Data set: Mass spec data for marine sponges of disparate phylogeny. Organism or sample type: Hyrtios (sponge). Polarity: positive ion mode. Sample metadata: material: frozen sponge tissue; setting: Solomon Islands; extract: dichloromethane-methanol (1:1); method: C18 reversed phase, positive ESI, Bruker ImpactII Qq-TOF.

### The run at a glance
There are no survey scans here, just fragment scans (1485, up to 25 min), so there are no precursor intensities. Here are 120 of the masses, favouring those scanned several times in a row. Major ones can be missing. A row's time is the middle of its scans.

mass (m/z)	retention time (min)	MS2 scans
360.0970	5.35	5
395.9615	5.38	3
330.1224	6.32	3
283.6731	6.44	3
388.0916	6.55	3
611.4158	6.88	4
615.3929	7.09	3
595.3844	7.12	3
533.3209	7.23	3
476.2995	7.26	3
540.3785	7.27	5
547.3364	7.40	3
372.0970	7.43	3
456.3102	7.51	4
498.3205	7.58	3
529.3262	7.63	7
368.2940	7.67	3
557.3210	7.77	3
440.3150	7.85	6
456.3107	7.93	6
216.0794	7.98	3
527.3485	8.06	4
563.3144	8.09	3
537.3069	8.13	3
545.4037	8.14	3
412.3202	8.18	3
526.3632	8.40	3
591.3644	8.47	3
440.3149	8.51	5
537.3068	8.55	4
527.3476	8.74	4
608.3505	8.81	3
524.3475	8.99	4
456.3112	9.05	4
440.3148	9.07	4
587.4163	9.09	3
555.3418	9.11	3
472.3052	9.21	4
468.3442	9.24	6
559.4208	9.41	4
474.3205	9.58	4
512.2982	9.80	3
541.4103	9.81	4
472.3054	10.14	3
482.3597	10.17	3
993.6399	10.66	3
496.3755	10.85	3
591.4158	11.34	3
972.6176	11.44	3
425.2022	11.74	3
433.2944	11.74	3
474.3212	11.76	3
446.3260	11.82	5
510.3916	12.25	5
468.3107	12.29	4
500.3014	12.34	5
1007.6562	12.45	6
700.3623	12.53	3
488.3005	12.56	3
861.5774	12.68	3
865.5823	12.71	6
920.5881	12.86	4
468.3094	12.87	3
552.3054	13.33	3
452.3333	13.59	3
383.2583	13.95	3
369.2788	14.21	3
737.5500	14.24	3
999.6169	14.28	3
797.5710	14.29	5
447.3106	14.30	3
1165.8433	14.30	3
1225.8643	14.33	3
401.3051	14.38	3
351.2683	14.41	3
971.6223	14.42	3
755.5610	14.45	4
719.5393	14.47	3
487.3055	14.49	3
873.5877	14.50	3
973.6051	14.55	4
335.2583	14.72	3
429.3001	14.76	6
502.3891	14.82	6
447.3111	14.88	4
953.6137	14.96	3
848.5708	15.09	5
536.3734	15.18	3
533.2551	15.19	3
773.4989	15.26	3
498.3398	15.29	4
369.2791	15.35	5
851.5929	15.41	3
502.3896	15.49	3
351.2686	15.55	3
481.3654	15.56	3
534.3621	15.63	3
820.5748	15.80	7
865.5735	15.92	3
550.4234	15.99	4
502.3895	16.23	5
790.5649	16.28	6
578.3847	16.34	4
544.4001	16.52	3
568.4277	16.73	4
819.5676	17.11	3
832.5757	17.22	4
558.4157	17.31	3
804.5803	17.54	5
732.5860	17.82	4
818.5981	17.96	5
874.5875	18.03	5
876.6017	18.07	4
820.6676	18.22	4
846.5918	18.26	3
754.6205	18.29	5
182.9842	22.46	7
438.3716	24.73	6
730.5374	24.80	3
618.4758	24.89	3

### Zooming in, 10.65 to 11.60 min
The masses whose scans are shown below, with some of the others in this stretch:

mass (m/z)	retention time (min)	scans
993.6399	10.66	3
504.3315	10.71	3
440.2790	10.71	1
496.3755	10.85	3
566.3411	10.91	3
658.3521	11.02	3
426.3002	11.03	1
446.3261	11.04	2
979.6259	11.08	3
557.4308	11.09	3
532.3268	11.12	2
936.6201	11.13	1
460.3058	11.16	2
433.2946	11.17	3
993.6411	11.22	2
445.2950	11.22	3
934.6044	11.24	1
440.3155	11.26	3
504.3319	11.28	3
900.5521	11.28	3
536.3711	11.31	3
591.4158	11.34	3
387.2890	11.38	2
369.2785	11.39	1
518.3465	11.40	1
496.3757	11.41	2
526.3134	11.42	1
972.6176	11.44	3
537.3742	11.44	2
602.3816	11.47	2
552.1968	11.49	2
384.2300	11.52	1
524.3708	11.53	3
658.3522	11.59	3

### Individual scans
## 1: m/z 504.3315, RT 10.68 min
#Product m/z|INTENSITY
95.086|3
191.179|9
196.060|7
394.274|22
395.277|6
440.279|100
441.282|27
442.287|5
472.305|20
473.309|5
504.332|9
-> Likely formula C29H45NO6 ([M+H]+, ion C29H46NO6+). (p = 0.98).
Peak assignments:
  196.060 C9H10NO4+
  394.274 C26H36NO2+
  440.279 C27H38NO4+
  472.305 C28H42NO5+ (CH4O lost)
  504.332 C29H46NO6+ precursor

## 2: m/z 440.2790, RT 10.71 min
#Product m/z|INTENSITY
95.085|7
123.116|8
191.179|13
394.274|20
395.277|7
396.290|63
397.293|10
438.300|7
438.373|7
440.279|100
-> Ion formula probably C27H38NO4+. (p = 0.58).
Peak assignments:
  95.085 C7H11+
  123.116 C9H15+
  394.274 C26H36NO2+ (CH2O2 lost)
  396.290 C26H38NO2+ (CO2 lost)
  440.279 C27H38NO4+ precursor

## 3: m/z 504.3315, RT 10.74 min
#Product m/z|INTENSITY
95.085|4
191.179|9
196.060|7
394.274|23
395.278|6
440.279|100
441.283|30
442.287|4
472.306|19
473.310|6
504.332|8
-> Likely formula C29H45NO6 ([M+H]+, ion C29H46NO6+). (p = 0.98).
Peak assignments:
  196.060 C9H10NO4+
  394.274 C26H36NO2+
  440.279 C27H38NO4+
  472.306 C28H42NO5+ (CH4O lost)
  504.332 C29H46NO6+ precursor

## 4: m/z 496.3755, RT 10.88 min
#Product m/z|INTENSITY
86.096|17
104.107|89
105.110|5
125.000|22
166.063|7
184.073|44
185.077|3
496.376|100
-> Probably LPC O-17:0, C25H54NO6P, as [M+H]+. (p = 0.79).
Peak assignments:
  86.096 C5H12N+
  104.107 C5H14NO+
  125.000 C2H6O4P+
  166.063 C5H13NO3P+
  184.073 C5H15NO4P+
  496.376 C25H55NO6P+ precursor

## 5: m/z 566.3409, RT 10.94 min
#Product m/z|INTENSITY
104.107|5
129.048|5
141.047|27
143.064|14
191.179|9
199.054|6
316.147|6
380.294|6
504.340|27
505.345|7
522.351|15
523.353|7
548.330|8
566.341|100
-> Losses from the precursor: H2O to 548.330, CO2 to 522.351. By mass alone: 104.107 C5H14NO+. Formula: undetermined. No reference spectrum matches.

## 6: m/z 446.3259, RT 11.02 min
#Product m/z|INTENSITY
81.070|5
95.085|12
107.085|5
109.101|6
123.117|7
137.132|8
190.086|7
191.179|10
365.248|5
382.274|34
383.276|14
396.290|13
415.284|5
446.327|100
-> Ion formula C27H44NO4+; adduct and structure open. (p = 1.00).
Peak assignments:
  81.070 C6H9+
  95.085 C7H11+
  107.085 C8H11+
  109.101 C8H13+
  123.117 C9H15+
  137.132 C10H17+
  190.086 C11H12NO2+
  365.248 C25H33O2+
  382.274 C25H36NO2+
  396.290 C26H38NO2+
  415.284 C26H39O4+ (CH5N lost)
  446.327 C27H44NO4+ precursor

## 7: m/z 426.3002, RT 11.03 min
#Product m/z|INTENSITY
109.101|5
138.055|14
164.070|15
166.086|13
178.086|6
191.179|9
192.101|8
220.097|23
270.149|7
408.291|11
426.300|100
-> Likely formula C27H39NO3 ([M+H]+, ion C27H40NO3+). (p = 0.78).
Peak assignments:
  109.101 C8H13+
  138.055 C7H8NO2+
  164.070 C9H10NO2+
  166.086 C9H12NO2+
  178.086 C10H12NO2+
  192.101 C11H14NO2+
  220.097 C12H14NO3+
  270.149 C17H20NO2+ (C10H20O lost)
  408.291 C27H38NO2+ (H2O lost)
  426.300 C27H40NO3+ precursor

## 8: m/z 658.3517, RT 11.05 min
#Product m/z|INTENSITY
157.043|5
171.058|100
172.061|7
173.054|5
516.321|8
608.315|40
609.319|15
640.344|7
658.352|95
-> Level 4: C33H45F2N7O5 | [M+H]+.
Peak assignments:
  157.043 C3H7F2N2O3+
  171.058 C4H9F2N2O3+
  608.315 C32H40F2N7O3+
  640.344 C33H44F2N7O4+ (H2O lost)
  658.352 C33H46F2N7O5+ precursor

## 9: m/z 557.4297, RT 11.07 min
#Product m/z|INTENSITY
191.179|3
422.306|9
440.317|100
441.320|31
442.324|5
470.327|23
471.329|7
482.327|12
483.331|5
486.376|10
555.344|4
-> Ion formula C34H57N2O4+; adduct and structure open. (p = 0.94).
Peak assignments:
  440.317 C28H42NO3+ (C6H15NO lost)
  470.327 C29H44NO4+ (C5H13N lost)
  486.376 C34H48NO+

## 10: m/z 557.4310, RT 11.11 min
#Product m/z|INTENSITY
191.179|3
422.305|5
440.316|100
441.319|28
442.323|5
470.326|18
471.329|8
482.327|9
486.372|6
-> Ion formula C34H57N2O4+; adduct and structure open. (p = 0.94).
Peak assignments:
  440.316 C28H42NO3+ (C6H15NO lost)
  470.326 C29H44NO4+ (C5H13N lost)
  486.372 C34H48NO+

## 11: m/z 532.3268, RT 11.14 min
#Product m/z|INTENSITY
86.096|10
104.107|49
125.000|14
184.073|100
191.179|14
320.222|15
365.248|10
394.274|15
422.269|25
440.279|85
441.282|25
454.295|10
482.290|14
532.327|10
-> By mass alone: 104.107 C5H14NO+, 86.096 C5H12N+. Formula: undetermined. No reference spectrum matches.

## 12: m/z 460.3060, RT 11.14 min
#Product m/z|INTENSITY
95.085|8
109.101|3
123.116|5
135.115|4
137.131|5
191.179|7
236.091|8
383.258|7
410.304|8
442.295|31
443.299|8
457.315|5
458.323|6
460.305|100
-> Ion formula probably C27H42NO5+. (p = 0.78).
Peak assignments:
  95.085 C7H11+
  109.101 C8H13+
  123.116 C9H15+
  137.131 C10H17+
  236.091 C12H14NO4+
  383.258 C25H35O3+ (C2H7NO2 lost)
  442.295 C27H40NO4+ (H2O lost)
  460.305 C27H42NO5+ precursor

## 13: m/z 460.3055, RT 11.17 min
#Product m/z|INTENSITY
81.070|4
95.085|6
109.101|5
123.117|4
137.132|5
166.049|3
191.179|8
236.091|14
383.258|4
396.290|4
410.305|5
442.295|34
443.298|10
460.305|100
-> Ion formula probably C27H42NO5+. (p = 0.78).
Peak assignments:
  81.070 C6H9+
  95.085 C7H11+
  109.101 C8H13+
  123.117 C9H15+
  137.132 C10H17+
  166.049 C8H8NO3+
  236.091 C12H14NO4+
  383.258 C25H35O3+ (C2H7NO2 lost)
  396.290 C26H38NO2+ (CH2O2 + H2O lost)
  442.295 C27H40NO4+ (H2O lost)
  460.305 C27H42NO5+ precursor

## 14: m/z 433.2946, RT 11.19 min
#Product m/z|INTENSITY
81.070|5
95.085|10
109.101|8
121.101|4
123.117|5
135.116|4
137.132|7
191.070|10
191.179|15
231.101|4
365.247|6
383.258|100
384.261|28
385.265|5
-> Likely formula C26H40O5 ([M+H]+, ion C26H41O5+). (p = 0.86).
Peak assignments:
  81.070 C6H9+
  95.085 C7H11+
  109.101 C8H13+
  121.101 C9H13+
  123.117 C9H15+
  135.116 C10H15+
  137.132 C10H17+
  191.070 C11H11O3+
  365.247 C25H33O2+
  383.258 C25H35O3+

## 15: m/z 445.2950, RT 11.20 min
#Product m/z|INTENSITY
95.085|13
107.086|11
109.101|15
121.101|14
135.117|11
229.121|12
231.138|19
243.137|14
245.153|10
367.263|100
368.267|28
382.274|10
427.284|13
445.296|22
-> Ion formula C27H41O5+; adduct and structure open. (p = 1.00).
Peak assignments:
  95.085 C7H11+
  107.086 C8H11+
  109.101 C8H13+
  121.101 C9H13+
  135.117 C10H15+
  229.121 C15H17O2+
  231.138 C15H19O2+
  243.137 C16H19O2+
  245.153 C16H21O2+
  367.263 C25H35O2+ (C2H6O3 lost)
  427.284 C27H39O4+ (H2O lost)
  445.296 C27H41O5+ precursor

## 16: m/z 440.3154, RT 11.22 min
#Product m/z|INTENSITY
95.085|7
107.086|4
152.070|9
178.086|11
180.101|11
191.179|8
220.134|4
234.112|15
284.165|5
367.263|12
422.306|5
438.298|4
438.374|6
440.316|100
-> Likely formula C28H41NO3 ([M+H]+, ion C28H42NO3+). (p = 0.85).
Peak assignments:
  95.085 C7H11+
  107.086 C8H11+
  152.070 C8H10NO2+
  178.086 C10H12NO2+
  180.101 C10H14NO2+
  220.134 C13H18NO2+
  234.112 C13H16NO3+
  284.165 C18H22NO2+ (C10H20O lost)
  367.263 C25H35O2+ (C3H7NO lost)
  422.306 C28H40NO2+ (H2O lost)
  440.316 C28H42NO3+ precursor

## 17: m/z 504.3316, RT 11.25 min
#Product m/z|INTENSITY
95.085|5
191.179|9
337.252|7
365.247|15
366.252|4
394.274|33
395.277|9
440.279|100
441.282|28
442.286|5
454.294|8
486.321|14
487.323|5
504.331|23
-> Likely formula C29H45NO6 ([M+H]+, ion C29H46NO6+). (p = 0.95).
Peak assignments:
  95.085 C7H11+
  337.252 C24H33O+ (C5H13NO5 lost)
  394.274 C26H36NO2+
  440.279 C27H38NO4+
  454.294 C28H40NO4+
  486.321 C29H44NO5+ (H2O lost)
  504.331 C29H46NO6+ precursor

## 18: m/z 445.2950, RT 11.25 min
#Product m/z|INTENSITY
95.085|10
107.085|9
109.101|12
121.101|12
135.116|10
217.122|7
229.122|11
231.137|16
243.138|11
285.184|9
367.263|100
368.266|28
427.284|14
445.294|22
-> Likely formula C27H40O5 ([M+H]+, ion C27H41O5+). (p = 0.98).
Peak assignments:
  95.085 C7H11+
  107.085 C8H11+
  109.101 C8H13+
  121.101 C9H13+
  135.116 C10H15+
  217.122 C14H17O2+
  229.122 C15H17O2+
  231.137 C15H19O2+
  243.138 C16H19O2+
  285.184 C19H25O2+ (C8H16O3 lost)
  367.263 C25H35O2+ (C2H6O3 lost)
  427.284 C27H39O4+ (H2O lost)
  445.294 C27H41O5+ precursor

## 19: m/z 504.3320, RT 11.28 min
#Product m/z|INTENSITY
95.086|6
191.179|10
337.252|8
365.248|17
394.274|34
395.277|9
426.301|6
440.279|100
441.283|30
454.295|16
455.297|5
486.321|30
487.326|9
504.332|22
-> Likely formula C29H45NO6 ([M+H]+, ion C29H46NO6+). (p = 0.94).
Peak assignments:
  95.086 C7H11+
  337.252 C24H33O+ (C5H13NO5 lost)
  394.274 C26H36NO2+
  426.301 C27H40NO3+ (C2H6O3 lost)
  440.279 C27H38NO4+
  454.295 C28H40NO4+
  486.321 C29H44NO5+ (H2O lost)
  504.332 C29H46NO6+ precursor

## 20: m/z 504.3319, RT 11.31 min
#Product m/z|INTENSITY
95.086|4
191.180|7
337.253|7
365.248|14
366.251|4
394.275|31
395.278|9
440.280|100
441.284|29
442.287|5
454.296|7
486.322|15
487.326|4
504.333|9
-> Likely formula C29H45NO6 ([M+H]+, ion C29H46NO6+). (p = 0.96).
Peak assignments:
  337.253 C24H33O+ (C5H13NO5 lost)
  394.275 C26H36NO2+
  440.280 C27H38NO4+
  454.296 C28H40NO4+
  486.322 C29H44NO5+ (H2O lost)
  504.333 C29H46NO6+ precursor

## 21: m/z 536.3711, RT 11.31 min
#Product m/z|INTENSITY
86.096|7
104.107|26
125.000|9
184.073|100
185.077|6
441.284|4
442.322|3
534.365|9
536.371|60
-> LPC 19:1, C27H54NO7P, [M+H]+; lysophosphatidylcholine by its class-specific fragments.
Peak assignments:
  86.096 C5H12N+
  104.107 C5H14NO+
  125.000 C2H6O4P+
  184.073 C5H15NO4P+

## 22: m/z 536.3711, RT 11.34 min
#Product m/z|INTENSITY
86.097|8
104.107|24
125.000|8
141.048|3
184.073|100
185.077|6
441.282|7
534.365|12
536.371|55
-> Level 3: LPC 19:1 | C27H54NO7P | [M+H]+.
Peak assignments:
  86.097 C5H12N+
  104.107 C5H14NO+
  125.000 C2H6O4P+
  184.073 C5H15NO4P+

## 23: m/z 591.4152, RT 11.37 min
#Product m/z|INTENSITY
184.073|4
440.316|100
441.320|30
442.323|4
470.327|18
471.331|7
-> Candidate ion formulas, none certain: C37H55N2O4+ 0.08. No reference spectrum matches.

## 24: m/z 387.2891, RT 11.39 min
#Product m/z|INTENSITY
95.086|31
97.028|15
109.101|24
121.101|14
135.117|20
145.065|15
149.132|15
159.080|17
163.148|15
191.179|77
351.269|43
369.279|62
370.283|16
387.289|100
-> Ion formula C25H39O3+; adduct and structure open. (p = 1.00).
Peak assignments:
  95.086 C7H11+
  97.028 C5H5O2+
  109.101 C8H13+
  121.101 C9H13+
  135.117 C10H15+
  145.065 C10H9O+
  149.132 C11H17+
  159.080 C11H11O+
  163.148 C12H19+
  351.269 C25H35O+ (2 H2O lost)
  369.279 C25H37O2+ (H2O lost)
  387.289 C25H39O3+ precursor

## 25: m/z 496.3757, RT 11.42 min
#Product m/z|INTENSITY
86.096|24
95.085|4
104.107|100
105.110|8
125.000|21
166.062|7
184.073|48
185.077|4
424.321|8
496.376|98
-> Probably LPC O-17:0, C25H54NO6P, as [M+H]+. (p = 0.79).
Peak assignments:
  86.096 C5H12N+
  104.107 C5H14NO+
  125.000 C2H6O4P+
  166.062 C5H13NO3P+
  184.073 C5H15NO4P+
  424.321 C21H47NO5P+ (C4H8O lost)
  496.376 C25H55NO6P+ precursor

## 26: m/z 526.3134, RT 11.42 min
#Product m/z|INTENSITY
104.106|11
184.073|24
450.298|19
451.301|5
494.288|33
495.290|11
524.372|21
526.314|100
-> Losses from the precursor: CH4O to 494.288. By mass alone: 104.106 C5H14NO+. Formula: undetermined. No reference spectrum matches.

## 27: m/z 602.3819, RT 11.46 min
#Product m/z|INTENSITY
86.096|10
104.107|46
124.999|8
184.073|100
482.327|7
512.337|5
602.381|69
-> Likely formula C31H56NO8P ([M+H]+, ion C31H57NO8P+). (p = 0.96). Class: Glycerophospholipids.
Peak assignments:
  86.096 C5H12N+
  104.107 C5H14NO+
  124.999 C2H6O4P+
  184.073 C5H15NO4P+
  602.381 C31H57NO8P+ precursor

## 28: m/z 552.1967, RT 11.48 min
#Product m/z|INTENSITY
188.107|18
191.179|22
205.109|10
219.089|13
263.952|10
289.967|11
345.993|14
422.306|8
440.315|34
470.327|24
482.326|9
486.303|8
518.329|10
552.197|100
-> Formula: undetermined. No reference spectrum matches.

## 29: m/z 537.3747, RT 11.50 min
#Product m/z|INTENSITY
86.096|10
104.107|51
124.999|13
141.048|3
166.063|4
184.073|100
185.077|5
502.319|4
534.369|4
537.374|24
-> Probably LPC 19:1, C27H54NO7P, as [M+H]+. The selected precursor is its M+1 isotope peak. (p = 0.73)

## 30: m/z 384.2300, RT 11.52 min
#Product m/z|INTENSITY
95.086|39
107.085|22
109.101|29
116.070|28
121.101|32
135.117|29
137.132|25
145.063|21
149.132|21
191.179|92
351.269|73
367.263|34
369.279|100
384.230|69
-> By mass alone: 137.132 C10H17+, 135.117 C10H15+, 121.101 C9H13+, 116.070 C5H10NO2+, 109.101 C8H13+, 107.085 C8H11+, 95.086 C7H11+. Formula: undetermined. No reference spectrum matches.

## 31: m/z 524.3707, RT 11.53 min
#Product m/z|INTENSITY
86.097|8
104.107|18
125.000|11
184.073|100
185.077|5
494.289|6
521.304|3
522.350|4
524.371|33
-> Lipid: LPC 18:0 (C26H54NO7P, [M+H]+).
Peak assignments:
  86.097 C5H12N+
  104.107 C5H14NO+
  125.000 C2H6O4P+
  184.073 C5H15NO4P+
  524.371 C26H55NO7P+ precursor

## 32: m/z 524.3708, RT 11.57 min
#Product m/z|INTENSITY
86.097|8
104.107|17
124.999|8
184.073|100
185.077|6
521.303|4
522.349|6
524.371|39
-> LPC 18:0, C26H54NO7P, [M+H]+; lysophosphatidylcholine by its class-specific fragments. Branching and the place of the chain on the backbone are not determined.
Peak assignments:
  86.097 C5H12N+
  104.107 C5H14NO+
  124.999 C2H6O4P+
  184.073 C5H15NO4P+
  524.371 C26H55NO7P+ precursor

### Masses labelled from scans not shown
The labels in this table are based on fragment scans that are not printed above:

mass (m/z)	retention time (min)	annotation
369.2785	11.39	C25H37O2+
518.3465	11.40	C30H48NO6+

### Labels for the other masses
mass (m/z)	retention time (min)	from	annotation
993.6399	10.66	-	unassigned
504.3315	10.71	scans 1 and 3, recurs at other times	probably C29H45NO6 [M+H]+ (perhaps background, or a peak's tail)
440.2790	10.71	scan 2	tentatively C27H38NO4+
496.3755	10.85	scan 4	likely LPC O-17:0, C25H54NO6P [M+H]+
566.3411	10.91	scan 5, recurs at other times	unassigned (perhaps background, or a peak's tail)
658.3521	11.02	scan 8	probably C33H45F2N7O5 [M+H]+
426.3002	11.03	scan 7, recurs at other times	probably C27H39NO3 [M+H]+ (perhaps background, or a peak's tail)
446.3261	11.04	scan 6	C27H44NO4+
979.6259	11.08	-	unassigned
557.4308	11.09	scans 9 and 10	C34H57N2O4+
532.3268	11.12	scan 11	unassigned
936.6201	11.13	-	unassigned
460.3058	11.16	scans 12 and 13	tentatively C27H42NO5+
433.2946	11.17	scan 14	probably C26H40O5 [M+H]+
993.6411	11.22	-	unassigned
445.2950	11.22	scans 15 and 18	probably C27H40O5 [M+H]+
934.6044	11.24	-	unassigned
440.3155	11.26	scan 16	probably C28H41NO3 [M+H]+
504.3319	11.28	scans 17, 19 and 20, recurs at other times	probably C29H45NO6 [M+H]+ (perhaps background, or a peak's tail)
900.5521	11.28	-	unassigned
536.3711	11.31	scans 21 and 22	LPC 19:1, C27H54NO7P [M+H]+
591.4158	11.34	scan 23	unassigned
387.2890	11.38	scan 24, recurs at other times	C25H39O3+ (perhaps background, or a peak's tail)
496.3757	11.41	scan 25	likely LPC O-17:0, C25H54NO6P [M+H]+
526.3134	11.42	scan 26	unassigned
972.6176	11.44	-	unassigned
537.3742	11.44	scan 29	perhaps an isotope peak of C27H55NO7P+
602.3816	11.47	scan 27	probably C31H56NO8P [M+H]+
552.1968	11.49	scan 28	unassigned
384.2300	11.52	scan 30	unassigned
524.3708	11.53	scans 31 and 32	LPC 18:0, C26H54NO7P [M+H]+
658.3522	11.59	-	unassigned